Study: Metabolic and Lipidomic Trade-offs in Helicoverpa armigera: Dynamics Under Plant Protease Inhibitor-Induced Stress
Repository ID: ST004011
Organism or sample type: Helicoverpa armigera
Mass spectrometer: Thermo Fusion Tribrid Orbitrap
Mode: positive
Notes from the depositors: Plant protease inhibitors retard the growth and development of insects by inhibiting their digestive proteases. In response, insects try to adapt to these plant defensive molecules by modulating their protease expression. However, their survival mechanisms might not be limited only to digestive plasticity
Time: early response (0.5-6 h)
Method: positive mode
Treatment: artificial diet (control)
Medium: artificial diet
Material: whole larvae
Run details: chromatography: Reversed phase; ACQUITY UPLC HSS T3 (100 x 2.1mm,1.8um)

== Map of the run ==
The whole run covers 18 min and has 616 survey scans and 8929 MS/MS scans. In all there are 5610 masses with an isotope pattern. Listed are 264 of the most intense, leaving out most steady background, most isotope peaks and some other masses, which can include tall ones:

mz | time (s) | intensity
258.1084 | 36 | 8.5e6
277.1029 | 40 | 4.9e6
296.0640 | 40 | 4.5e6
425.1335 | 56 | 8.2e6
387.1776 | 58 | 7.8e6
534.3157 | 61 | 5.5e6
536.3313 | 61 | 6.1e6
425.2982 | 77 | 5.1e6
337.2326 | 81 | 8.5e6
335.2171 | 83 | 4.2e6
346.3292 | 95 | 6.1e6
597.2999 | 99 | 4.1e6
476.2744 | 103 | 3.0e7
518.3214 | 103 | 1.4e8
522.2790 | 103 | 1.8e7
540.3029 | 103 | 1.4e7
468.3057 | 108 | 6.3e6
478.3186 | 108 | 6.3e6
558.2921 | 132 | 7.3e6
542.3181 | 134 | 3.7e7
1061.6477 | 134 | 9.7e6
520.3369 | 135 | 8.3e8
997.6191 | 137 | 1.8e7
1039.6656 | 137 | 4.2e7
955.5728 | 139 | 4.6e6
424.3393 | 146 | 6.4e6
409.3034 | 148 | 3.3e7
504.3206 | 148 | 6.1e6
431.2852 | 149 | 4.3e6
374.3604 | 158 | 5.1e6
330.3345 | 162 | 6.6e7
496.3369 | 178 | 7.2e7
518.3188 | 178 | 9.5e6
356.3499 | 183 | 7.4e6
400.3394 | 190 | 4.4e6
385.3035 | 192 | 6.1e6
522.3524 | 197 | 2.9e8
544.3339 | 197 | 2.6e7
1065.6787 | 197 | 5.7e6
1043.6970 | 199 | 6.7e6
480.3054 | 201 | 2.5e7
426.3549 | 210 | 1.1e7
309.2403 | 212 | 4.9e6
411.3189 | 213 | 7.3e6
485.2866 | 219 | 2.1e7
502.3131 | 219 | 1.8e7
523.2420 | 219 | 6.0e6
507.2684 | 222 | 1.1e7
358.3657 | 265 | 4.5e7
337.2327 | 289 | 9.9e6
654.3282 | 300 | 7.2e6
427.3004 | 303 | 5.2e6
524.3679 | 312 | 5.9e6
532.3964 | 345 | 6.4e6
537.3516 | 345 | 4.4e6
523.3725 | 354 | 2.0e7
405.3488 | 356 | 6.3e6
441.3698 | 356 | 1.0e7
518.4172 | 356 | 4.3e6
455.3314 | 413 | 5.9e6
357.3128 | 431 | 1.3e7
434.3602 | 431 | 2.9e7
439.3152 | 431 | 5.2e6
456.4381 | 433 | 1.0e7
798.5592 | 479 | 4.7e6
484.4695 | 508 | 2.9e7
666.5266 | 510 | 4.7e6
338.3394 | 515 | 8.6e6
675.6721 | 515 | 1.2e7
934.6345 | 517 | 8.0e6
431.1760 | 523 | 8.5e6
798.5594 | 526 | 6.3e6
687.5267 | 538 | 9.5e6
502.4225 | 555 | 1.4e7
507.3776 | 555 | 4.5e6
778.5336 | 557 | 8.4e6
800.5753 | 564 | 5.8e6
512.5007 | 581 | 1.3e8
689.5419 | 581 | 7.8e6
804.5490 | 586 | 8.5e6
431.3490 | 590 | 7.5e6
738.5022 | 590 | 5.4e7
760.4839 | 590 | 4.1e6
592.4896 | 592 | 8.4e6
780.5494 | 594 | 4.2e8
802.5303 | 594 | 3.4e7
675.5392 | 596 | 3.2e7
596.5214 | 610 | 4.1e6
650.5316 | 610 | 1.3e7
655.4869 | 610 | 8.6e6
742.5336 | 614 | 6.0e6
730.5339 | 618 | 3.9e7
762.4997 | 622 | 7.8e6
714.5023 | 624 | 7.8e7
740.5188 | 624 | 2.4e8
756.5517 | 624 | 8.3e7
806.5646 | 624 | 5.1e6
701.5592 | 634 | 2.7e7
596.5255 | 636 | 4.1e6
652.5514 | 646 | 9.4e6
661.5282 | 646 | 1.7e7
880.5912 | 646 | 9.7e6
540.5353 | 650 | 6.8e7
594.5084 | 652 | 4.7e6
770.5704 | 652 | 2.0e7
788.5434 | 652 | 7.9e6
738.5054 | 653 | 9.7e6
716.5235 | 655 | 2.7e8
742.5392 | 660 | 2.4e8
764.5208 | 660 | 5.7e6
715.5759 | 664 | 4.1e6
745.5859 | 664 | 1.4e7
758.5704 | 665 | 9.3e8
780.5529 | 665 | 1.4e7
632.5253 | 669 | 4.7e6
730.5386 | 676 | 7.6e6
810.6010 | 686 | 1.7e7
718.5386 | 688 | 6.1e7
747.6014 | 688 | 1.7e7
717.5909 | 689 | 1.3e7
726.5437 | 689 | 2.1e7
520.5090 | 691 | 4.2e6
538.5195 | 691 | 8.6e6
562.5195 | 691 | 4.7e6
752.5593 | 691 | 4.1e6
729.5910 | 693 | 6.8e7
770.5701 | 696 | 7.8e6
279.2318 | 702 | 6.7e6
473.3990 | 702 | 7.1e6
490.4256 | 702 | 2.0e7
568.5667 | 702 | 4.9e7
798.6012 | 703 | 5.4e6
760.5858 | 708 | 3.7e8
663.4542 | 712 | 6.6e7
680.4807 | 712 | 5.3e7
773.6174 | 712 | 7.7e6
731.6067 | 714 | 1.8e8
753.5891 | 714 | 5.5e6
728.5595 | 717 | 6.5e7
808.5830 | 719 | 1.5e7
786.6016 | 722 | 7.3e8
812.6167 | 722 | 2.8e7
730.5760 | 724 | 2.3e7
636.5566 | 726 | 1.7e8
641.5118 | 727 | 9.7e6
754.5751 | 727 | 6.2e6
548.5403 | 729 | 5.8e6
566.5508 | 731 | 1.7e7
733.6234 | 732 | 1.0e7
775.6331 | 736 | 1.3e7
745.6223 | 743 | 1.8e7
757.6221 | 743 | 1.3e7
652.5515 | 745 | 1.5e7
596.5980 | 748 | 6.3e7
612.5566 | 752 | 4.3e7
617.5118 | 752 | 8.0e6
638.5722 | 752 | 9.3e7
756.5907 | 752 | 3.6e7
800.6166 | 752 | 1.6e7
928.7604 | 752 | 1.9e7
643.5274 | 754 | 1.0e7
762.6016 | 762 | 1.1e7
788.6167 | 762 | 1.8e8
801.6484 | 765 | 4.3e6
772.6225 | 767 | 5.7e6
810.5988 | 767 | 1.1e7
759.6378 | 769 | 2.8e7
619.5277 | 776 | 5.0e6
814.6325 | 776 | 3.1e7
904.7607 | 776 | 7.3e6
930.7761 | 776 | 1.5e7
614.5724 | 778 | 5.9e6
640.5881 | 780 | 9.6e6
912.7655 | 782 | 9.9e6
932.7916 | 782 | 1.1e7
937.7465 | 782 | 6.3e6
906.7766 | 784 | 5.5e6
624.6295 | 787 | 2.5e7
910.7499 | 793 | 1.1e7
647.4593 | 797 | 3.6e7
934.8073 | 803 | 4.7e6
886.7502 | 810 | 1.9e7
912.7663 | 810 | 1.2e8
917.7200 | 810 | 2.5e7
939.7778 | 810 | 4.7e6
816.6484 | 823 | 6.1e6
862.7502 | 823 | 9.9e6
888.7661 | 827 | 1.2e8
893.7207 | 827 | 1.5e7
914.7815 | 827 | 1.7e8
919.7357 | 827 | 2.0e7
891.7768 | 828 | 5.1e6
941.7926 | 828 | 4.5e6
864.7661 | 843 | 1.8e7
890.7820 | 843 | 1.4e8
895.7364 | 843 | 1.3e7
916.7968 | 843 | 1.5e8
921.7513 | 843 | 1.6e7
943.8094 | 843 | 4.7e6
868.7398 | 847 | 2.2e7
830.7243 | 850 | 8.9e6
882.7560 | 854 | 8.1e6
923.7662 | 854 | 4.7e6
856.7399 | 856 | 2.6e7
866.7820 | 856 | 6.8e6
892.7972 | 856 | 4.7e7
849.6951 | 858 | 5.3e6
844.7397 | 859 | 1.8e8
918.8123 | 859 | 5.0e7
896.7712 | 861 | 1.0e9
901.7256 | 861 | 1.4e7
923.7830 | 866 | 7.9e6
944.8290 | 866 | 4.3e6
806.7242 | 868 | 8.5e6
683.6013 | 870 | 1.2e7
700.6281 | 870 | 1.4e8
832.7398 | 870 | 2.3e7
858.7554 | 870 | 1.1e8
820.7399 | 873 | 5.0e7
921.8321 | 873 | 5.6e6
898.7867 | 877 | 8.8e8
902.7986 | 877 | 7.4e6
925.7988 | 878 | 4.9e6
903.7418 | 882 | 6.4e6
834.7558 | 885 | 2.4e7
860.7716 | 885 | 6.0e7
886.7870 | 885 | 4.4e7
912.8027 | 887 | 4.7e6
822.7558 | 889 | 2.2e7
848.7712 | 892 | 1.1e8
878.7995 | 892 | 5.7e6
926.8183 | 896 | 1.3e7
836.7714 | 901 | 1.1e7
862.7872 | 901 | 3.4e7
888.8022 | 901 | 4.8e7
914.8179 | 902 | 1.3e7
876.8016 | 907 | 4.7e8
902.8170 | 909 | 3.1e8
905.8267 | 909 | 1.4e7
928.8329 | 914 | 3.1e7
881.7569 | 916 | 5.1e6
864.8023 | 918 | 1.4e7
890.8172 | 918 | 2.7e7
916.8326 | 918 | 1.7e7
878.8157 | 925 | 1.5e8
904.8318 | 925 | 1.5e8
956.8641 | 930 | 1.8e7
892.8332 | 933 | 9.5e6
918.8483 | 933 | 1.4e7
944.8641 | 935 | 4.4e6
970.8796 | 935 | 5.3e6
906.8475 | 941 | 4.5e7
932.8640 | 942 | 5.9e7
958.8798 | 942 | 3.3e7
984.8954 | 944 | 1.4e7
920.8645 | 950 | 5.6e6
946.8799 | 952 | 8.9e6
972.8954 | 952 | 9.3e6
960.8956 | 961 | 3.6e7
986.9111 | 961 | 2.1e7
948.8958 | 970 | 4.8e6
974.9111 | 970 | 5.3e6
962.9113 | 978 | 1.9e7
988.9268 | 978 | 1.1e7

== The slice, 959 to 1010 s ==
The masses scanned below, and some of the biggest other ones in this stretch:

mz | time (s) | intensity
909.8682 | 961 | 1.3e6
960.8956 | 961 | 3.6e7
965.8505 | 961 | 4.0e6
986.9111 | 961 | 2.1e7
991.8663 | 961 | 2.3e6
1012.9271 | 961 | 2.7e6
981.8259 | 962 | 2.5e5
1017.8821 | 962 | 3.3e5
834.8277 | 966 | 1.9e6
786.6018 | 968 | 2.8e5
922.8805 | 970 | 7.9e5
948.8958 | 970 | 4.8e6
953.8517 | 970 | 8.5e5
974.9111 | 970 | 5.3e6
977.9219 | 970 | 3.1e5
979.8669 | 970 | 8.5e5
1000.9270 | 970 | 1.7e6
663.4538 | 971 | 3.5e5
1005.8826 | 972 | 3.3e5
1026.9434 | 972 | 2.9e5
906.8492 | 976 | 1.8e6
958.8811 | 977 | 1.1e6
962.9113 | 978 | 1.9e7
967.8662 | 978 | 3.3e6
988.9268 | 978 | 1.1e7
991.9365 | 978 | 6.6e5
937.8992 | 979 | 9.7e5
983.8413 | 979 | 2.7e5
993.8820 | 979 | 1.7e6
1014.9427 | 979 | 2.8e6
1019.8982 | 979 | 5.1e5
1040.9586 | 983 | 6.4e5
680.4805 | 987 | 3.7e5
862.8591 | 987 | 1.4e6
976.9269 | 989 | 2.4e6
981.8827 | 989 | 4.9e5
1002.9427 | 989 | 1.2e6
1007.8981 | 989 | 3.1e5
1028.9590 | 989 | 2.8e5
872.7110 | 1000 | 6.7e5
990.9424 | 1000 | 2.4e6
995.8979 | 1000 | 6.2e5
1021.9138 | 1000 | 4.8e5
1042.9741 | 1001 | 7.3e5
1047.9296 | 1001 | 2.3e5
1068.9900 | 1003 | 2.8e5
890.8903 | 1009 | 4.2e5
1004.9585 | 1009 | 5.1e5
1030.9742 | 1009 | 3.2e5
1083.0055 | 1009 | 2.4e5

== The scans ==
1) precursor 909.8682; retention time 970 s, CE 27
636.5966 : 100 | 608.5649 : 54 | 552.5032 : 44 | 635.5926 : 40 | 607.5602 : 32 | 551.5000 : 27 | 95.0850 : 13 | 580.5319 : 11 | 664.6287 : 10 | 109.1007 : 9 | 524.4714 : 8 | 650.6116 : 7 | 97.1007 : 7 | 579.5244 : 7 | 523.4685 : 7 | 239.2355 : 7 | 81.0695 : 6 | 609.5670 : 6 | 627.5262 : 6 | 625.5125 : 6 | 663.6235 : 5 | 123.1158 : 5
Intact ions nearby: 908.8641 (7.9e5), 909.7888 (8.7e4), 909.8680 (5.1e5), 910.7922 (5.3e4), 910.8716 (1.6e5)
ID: Ion formula C56H113N2O6+; adduct and structure open. Another ion of the same compound would help confirm this. (p = 0.93)

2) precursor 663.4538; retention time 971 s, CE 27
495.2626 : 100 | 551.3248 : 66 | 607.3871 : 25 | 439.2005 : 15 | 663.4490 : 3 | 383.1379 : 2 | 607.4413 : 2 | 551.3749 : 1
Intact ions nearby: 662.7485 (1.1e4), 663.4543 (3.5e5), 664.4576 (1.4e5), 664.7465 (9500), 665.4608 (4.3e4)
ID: Neutral losses: C4H8 (butene) to 607.3871. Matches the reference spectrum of Tris(2,4-di-tert-butylphenyl)phosphate. Formula C42H63O4P, ion [M+H]+, structure CC(C)(C)c1ccc(OP(=O)(Oc2ccc(C(C)(C)C)cc2C(C)(C)C)Oc2ccc(C(C)(C)C)cc2C(C)(C)C)c(C(C)(C)C)c1.

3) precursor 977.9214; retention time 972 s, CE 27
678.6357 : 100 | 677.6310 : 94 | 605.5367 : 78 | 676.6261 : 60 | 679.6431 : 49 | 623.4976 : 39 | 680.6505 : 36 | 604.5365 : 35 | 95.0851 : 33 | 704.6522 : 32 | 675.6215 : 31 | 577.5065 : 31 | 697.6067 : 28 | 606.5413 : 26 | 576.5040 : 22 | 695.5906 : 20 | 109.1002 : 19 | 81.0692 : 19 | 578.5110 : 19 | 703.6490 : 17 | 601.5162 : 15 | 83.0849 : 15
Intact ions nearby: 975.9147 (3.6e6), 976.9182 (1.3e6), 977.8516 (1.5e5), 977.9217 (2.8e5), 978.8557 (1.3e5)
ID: Ion formula C61H121N2O6+; adduct and structure open. Another ion of the same compound would help confirm this. (p = 0.98)

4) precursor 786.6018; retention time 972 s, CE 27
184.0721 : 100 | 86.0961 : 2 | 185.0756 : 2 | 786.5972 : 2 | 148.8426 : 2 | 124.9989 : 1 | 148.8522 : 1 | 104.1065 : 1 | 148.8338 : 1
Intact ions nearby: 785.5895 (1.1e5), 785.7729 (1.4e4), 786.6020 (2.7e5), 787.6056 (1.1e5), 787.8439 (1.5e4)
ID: Fragments are those of a phosphatidylcholine. Mass fits PC 36:2, C44H84NO8P, as [M+H]+.

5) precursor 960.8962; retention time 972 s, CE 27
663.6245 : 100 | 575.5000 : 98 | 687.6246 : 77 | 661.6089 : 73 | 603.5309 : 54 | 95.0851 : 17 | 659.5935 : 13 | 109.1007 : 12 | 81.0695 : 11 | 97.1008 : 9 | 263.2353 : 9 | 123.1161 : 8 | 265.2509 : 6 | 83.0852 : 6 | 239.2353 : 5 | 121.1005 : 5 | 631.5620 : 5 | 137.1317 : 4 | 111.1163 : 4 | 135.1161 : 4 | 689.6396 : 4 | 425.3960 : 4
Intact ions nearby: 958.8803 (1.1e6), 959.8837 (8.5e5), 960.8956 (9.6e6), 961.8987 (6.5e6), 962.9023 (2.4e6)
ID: Fragments: 663.6245 C43H83O4+, 575.5000 C37H67O4+. triacylglycerol; TG 58:2; C61H114O6; [M+NH4]+.

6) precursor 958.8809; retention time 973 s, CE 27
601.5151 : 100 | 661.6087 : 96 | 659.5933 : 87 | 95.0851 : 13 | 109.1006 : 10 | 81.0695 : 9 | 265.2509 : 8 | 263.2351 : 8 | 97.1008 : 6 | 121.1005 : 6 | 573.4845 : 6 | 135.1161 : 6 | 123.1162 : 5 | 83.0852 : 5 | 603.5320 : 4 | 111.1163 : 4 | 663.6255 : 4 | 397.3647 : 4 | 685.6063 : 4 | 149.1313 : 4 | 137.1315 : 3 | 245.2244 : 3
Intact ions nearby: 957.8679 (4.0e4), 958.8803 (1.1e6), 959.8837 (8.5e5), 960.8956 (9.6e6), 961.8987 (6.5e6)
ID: Fragments: 661.6087 C43H81O4+, 659.5933 C43H79O4+, 601.5151 C39H69O4+, 95.0851 C7H11+. [M+NH4]+ of TG 58:3, C61H112O6 (rule-based lipid annotation).

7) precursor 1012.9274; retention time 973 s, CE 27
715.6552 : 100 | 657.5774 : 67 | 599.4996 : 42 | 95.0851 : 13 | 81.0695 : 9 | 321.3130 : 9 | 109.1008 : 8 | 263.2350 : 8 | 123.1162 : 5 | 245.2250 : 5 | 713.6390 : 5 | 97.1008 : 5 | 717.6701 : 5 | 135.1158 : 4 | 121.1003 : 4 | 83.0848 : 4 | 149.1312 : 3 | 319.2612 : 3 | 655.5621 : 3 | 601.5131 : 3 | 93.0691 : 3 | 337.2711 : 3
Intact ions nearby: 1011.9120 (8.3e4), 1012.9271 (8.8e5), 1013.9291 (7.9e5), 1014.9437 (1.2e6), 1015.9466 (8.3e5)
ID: Assigned ions: 715.6552 C47H87O4+, 657.5774 C43H77O4+, 599.4996 C39H67O4+, 95.0851 C7H11+. [M+NH4]+ of TG 62:4, C65H118O6 (rule-based lipid annotation).

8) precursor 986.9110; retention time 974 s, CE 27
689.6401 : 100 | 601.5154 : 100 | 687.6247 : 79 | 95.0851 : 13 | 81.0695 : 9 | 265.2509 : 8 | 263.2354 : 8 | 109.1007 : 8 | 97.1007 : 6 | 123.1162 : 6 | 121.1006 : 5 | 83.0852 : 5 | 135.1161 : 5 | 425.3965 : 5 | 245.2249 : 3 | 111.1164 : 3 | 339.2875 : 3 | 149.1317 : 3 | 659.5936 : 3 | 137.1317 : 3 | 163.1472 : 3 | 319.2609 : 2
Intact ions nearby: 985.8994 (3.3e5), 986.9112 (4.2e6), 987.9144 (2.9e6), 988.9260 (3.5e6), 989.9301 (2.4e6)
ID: Assigned ions: 689.6401 C45H85O4+, 687.6247 C45H83O4+, 601.5154 C39H69O4+. Level 3: TG 60:3 | C63H116O6 | [M+NH4]+.

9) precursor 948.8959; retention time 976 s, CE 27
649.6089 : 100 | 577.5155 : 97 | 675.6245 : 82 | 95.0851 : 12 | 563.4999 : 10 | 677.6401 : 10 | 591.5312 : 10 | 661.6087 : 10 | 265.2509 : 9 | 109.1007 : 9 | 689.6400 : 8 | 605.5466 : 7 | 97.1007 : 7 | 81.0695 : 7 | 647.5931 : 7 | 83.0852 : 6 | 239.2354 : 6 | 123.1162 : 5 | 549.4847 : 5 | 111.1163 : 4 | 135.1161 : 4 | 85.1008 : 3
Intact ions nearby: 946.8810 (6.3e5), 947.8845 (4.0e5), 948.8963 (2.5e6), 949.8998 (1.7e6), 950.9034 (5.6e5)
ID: Fragment formulas: 677.6401 C44H85O4+, 675.6245 C44H83O4+, 649.6089 C42H81O4+, 577.5155 C37H69O4+, 563.4999 C36H67O4+, 95.0851 C7H11+. [M+NH4]+ of TG 57:1, C60H114O6 (rule-based lipid annotation).

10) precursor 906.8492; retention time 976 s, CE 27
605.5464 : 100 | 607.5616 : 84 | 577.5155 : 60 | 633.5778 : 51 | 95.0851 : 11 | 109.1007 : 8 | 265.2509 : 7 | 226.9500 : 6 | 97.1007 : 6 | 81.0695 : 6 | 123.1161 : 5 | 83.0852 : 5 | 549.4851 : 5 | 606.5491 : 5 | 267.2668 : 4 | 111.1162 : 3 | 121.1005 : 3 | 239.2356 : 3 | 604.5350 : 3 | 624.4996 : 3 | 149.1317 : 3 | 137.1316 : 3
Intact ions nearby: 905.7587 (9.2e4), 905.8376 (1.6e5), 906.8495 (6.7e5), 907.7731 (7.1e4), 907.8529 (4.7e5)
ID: Assigned ions: 633.5778 C41H77O4+, 607.5616 C39H75O4+, 605.5464 C39H73O4+, 577.5155 C37H69O4+. [M+NH4]+ of TG 54:1, C57H108O6 (rule-based lipid annotation).

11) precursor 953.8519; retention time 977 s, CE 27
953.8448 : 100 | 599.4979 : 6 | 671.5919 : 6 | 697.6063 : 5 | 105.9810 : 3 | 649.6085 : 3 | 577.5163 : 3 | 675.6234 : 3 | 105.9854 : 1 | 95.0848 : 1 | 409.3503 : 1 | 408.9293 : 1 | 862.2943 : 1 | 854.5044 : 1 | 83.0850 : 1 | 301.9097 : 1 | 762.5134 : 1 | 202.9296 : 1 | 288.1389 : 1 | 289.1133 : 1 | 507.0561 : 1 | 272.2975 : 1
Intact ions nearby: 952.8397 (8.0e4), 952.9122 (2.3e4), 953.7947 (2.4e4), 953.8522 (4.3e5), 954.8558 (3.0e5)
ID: Appears at about the same time as scan 9, and the two masses fit one molecule, C60H114O6, as [M+NH4]+ there and [M+Na]+ here. The ion is then C60H114NaO6+.

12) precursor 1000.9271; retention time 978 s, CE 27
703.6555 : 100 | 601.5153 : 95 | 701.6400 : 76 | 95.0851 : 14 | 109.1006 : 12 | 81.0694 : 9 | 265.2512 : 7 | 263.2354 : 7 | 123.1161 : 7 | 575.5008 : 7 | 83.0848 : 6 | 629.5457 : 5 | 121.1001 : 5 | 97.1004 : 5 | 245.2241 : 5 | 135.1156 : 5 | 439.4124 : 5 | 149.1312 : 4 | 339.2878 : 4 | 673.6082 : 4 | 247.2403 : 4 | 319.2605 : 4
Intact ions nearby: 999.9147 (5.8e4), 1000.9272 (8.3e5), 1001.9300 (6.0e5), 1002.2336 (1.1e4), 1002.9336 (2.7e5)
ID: Assigned ions: 703.6555 C46H87O4+, 601.5153 C39H69O4+. [M+NH4]+ of TG 61:3, C64H118O6 (rule-based lipid annotation).

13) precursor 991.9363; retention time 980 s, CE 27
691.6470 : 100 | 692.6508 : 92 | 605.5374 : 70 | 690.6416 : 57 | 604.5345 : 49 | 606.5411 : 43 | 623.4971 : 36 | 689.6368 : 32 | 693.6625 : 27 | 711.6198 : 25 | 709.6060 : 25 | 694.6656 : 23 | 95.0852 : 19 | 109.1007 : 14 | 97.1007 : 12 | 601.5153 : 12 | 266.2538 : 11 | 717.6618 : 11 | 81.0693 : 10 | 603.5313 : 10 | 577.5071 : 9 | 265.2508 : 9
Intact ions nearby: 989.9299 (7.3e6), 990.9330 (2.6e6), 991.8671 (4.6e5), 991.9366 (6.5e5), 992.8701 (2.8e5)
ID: Ion formula C62H123N2O6+; adduct and structure open. Another ion of the same compound would help confirm this. (p = 0.96)

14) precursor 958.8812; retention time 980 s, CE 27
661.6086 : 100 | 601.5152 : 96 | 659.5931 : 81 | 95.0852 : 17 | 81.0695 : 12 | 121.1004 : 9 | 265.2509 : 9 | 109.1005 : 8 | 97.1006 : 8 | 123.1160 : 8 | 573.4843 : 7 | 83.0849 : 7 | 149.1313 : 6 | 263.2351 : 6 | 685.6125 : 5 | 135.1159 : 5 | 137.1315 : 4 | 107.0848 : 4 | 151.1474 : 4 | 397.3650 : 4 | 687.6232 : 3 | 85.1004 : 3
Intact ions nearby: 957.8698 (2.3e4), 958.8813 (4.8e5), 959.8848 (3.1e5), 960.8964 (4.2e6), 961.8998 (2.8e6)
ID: Assigned product ions: 661.6086 C43H81O4+, 659.5931 C43H79O4+, 601.5152 C39H69O4+, 95.0852 C7H11+. Lipid: TG 58:3 (C61H112O6, [M+NH4]+).

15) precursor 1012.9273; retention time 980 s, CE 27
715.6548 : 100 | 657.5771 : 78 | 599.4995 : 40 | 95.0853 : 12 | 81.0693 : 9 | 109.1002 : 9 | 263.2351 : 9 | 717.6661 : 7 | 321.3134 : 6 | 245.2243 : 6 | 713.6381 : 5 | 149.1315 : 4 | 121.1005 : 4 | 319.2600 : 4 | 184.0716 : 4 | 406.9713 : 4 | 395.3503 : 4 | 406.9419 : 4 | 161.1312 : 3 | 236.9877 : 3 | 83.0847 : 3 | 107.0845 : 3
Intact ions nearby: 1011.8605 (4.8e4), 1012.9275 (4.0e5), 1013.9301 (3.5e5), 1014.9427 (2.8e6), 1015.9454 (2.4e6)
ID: Level 3: TG 62:4 | C65H118O6 | [M+NH4]+.

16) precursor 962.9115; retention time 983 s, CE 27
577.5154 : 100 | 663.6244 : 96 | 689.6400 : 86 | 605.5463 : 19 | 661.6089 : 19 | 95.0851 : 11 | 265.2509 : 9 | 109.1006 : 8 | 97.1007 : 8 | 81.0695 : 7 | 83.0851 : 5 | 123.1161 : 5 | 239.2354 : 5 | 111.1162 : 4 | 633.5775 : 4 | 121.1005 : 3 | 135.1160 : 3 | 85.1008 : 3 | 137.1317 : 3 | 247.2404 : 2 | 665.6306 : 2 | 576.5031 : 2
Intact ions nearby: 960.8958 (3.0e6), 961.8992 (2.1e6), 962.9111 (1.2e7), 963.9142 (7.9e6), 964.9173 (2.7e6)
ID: Fragments: 663.6244 C43H83O4+, 577.5154 C37H69O4+. triacylglycerol; TG 58:1; C61H116O6; [M+NH4]+. Only the total of carbons and double bonds is known.

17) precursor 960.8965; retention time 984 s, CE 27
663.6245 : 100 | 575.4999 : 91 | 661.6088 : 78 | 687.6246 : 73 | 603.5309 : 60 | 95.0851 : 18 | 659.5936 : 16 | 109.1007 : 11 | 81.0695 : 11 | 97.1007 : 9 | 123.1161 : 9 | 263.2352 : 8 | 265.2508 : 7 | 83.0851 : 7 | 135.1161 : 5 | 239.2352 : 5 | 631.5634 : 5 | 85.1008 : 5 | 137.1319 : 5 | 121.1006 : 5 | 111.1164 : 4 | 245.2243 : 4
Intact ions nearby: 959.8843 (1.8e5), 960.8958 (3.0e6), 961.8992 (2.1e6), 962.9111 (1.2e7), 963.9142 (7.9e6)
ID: Assigned ions: 687.6246 C45H83O4+, 663.6245 C43H83O4+, 661.6088 C43H81O4+, 603.5309 C39H71O4+, 575.4999 C37H67O4+, 95.0851 C7H11+. [M+NH4]+ of TG 58:2, C61H114O6 (rule-based lipid annotation).

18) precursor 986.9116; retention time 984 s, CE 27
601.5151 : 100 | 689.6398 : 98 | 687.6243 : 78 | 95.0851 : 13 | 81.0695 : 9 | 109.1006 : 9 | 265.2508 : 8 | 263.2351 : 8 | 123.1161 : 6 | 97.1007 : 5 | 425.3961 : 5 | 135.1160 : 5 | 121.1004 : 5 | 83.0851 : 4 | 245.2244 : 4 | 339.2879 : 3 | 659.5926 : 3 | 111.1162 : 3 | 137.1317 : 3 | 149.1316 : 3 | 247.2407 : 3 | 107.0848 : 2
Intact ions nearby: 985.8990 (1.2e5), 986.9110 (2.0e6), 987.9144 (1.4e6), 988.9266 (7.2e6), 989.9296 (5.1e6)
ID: Peaks explained: 689.6398 C45H85O4+, 687.6243 C45H83O4+, 601.5151 C39H69O4+, 95.0851 C7H11+. Lipid: TG 60:3 (C63H116O6, [M+NH4]+).

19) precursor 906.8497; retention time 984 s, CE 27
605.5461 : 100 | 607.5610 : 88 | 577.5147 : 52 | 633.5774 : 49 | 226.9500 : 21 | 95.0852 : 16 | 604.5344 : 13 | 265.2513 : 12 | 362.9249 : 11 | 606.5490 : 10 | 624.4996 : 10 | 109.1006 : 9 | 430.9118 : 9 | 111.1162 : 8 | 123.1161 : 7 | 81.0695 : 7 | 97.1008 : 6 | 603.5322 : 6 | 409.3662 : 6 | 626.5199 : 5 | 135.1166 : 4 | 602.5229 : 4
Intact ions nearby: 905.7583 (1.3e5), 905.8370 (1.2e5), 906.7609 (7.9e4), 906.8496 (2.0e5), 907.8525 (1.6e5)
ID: Fragment formulas: 607.5610 C39H75O4+, 605.5461 C39H73O4+. Lipid: TG 54:1 (C57H108O6, [M+NH4]+).

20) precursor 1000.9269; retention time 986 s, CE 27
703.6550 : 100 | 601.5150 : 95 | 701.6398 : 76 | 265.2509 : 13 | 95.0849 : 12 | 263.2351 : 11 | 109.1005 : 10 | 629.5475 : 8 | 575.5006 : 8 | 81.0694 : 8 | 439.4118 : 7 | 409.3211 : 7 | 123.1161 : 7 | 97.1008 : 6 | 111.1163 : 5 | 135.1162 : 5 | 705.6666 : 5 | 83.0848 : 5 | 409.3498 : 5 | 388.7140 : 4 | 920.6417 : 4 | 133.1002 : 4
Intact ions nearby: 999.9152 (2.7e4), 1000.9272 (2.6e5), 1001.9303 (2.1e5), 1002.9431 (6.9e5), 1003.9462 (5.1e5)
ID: Fragments: 703.6550 C46H87O4+, 601.5150 C39H69O4+. Level 3: TG 61:3 | C64H118O6 | [M+NH4]+.

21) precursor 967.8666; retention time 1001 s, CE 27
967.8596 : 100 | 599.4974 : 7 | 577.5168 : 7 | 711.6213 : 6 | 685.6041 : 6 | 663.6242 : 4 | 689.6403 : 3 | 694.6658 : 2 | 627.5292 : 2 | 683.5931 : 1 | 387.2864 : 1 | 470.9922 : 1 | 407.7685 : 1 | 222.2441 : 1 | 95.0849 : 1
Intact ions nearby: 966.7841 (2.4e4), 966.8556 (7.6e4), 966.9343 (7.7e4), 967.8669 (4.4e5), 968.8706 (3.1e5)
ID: This mass peaks at the same time as that of scan 16, and the two masses fit one molecule, C61H116O6, as [M+NH4]+ there and [M+Na]+ here. So this ion is probably C61H116NaO6+.

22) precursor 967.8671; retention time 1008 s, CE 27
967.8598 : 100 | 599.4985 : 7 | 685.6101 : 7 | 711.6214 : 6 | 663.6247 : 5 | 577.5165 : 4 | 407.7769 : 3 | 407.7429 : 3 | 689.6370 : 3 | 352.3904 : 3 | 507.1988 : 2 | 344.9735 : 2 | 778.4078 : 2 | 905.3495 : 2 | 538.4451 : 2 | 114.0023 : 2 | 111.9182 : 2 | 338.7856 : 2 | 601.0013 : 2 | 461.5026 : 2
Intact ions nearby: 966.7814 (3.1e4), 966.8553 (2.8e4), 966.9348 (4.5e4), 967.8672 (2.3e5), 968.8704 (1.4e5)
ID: This mass peaks at the same time as that of scan 16, and the two masses fit one molecule, C61H116O6, as [M+NH4]+ there and [M+Na]+ here. So this ion is probably C61H116NaO6+.

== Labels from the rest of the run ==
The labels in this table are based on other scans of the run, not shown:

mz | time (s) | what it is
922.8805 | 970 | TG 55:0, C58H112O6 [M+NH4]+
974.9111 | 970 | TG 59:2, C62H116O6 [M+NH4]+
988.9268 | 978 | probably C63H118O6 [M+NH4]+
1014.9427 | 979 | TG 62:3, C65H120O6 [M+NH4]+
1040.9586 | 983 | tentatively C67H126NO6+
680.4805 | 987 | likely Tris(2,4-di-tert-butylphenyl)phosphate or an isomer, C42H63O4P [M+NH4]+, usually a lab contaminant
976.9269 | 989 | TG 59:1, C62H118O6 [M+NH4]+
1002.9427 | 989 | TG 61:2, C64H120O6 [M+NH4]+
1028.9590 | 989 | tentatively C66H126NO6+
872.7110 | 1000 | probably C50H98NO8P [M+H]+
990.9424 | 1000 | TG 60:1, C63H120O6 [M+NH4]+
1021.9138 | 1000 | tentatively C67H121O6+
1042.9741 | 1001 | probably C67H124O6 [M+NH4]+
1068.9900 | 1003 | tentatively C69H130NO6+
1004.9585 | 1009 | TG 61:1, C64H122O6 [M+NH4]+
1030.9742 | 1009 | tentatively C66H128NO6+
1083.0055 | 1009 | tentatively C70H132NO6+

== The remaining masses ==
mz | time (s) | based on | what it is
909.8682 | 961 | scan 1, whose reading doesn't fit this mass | unknown
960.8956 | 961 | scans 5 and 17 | TG 58:2, C61H114O6 [M+NH4]+
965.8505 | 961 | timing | probably [M+Na]+ of the molecule that gives 960.8956 (TG 58:2)
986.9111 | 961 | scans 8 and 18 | TG 60:3, C63H116O6 [M+NH4]+
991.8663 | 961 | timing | probably [M+Na]+ of the molecule that gives 986.9111 (TG 60:3)
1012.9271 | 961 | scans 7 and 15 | TG 62:4, C65H118O6 [M+NH4]+
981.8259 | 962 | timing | probably [M+K]+ of the molecule that gives 960.8956 (TG 58:2)
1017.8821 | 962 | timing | probably [M+Na]+ of the molecule that gives 1012.9271 (TG 62:4)
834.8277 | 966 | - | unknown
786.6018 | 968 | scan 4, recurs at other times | PC 36:2, C44H84NO8P [M+H]+ (perhaps background, or a peak's tail)
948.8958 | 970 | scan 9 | TG 57:1, C60H114O6 [M+NH4]+
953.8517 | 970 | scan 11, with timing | probably [M+Na]+ of the molecule that gives 948.8958 (TG 57:1)
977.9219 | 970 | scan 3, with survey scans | probably an isotope peak of 974.9111, and not the ion that its scan alone suggests
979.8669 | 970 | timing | probably [M+Na]+ of the molecule that gives 974.9111 (TG 59:2)
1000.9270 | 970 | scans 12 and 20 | TG 61:3, C64H118O6 [M+NH4]+
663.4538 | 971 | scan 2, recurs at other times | putatively Tris(2,4-di-tert-butylphenyl)phosphate, C42H63O4P [M+H]+, usually a lab contaminant (perhaps background, or a peak's tail)
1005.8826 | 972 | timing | probably [M+Na]+ of the molecule that gives 1000.9270 (TG 61:3)
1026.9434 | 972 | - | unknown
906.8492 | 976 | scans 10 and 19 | TG 54:1, C57H108O6 [M+NH4]+
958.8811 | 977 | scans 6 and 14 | TG 58:3, C61H112O6 [M+NH4]+
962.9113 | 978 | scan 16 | TG 58:1, C61H116O6 [M+NH4]+
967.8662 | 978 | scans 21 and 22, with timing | probably [M+Na]+ of the molecule that gives 962.9113 (TG 58:1)
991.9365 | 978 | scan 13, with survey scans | probably an isotope peak of 988.9268, and not the ion that its scan alone suggests
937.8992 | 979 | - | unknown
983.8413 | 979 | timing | probably [M+K]+ of the molecule that gives 962.9113 (TG 58:1)
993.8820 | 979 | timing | probably [M+Na]+ of the molecule that gives 988.9268 (C63H118O6)
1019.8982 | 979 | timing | probably [M+Na]+ of the molecule that gives 1014.9427 (TG 62:3)
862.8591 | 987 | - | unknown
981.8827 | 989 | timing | probably [M+Na]+ of the molecule that gives 976.9269 (TG 59:1)
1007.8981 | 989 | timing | probably [M+Na]+ of the molecule that gives 1002.9427 (TG 61:2)
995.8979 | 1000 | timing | probably [M+Na]+ of the molecule that gives 990.9424 (TG 60:1)
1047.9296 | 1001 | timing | probably [M+Na]+ of the molecule that gives 1042.9741 (C67H124O6)
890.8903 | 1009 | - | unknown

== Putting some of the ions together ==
- At 961 s, 3 masses probably come from one molecule, TG 58:2 (C61H114O6): 960.8956 [M+NH4]+, 965.8505 [M+Na]+ and 981.8259 [M+K]+.
- At 961 s, 2 masses probably come from one molecule, TG 60:3 (C63H116O6): 986.9111 [M+NH4]+ and 991.8663 [M+Na]+.
- At 961 s, 2 masses probably come from one molecule, TG 62:4 (C65H118O6): 1012.9271 [M+NH4]+ and 1017.8821 [M+Na]+.
- At 970 s, 2 masses probably come from one molecule, TG 57:1 (C60H114O6): 948.8958 [M+NH4]+ and 953.8517 [M+Na]+.
- At 970 s, 2 masses probably come from one molecule, TG 61:3 (C64H118O6): 1000.9270 [M+NH4]+ and 1005.8826 [M+Na]+.
- At 970 s, 2 masses probably come from one molecule, TG 59:2 (C62H116O6): 974.9111 [M+NH4]+ and 979.8669 [M+Na]+.
- At 978 s, 3 masses probably come from one molecule, TG 58:1 (C61H116O6): 962.9113 [M+NH4]+, 967.8662 [M+Na]+ and 983.8413 [M+K]+.
- At 978 s, 2 masses probably come from one molecule, C63H118O6: 988.9268 [M+NH4]+ and 993.8820 [M+Na]+.
- At 979 s, 2 masses probably come from one molecule, TG 62:3 (C65H120O6): 1014.9427 [M+NH4]+ and 1019.8982 [M+Na]+.
- At 989 s, 2 masses probably come from one molecule, TG 59:1 (C62H118O6): 976.9269 [M+NH4]+ and 981.8827 [M+Na]+.
- At 989 s, 2 masses probably come from one molecule, TG 61:2 (C64H120O6): 1002.9427 [M+NH4]+ and 1007.8981 [M+Na]+.
- At 1000 s, 2 masses probably come from one molecule, TG 60:1 (C63H120O6): 990.9424 [M+NH4]+ and 995.8979 [M+Na]+.
- At 1001 s, 2 masses probably come from one molecule, C67H124O6: 1042.9741 [M+NH4]+ and 1047.9296 [M+Na]+.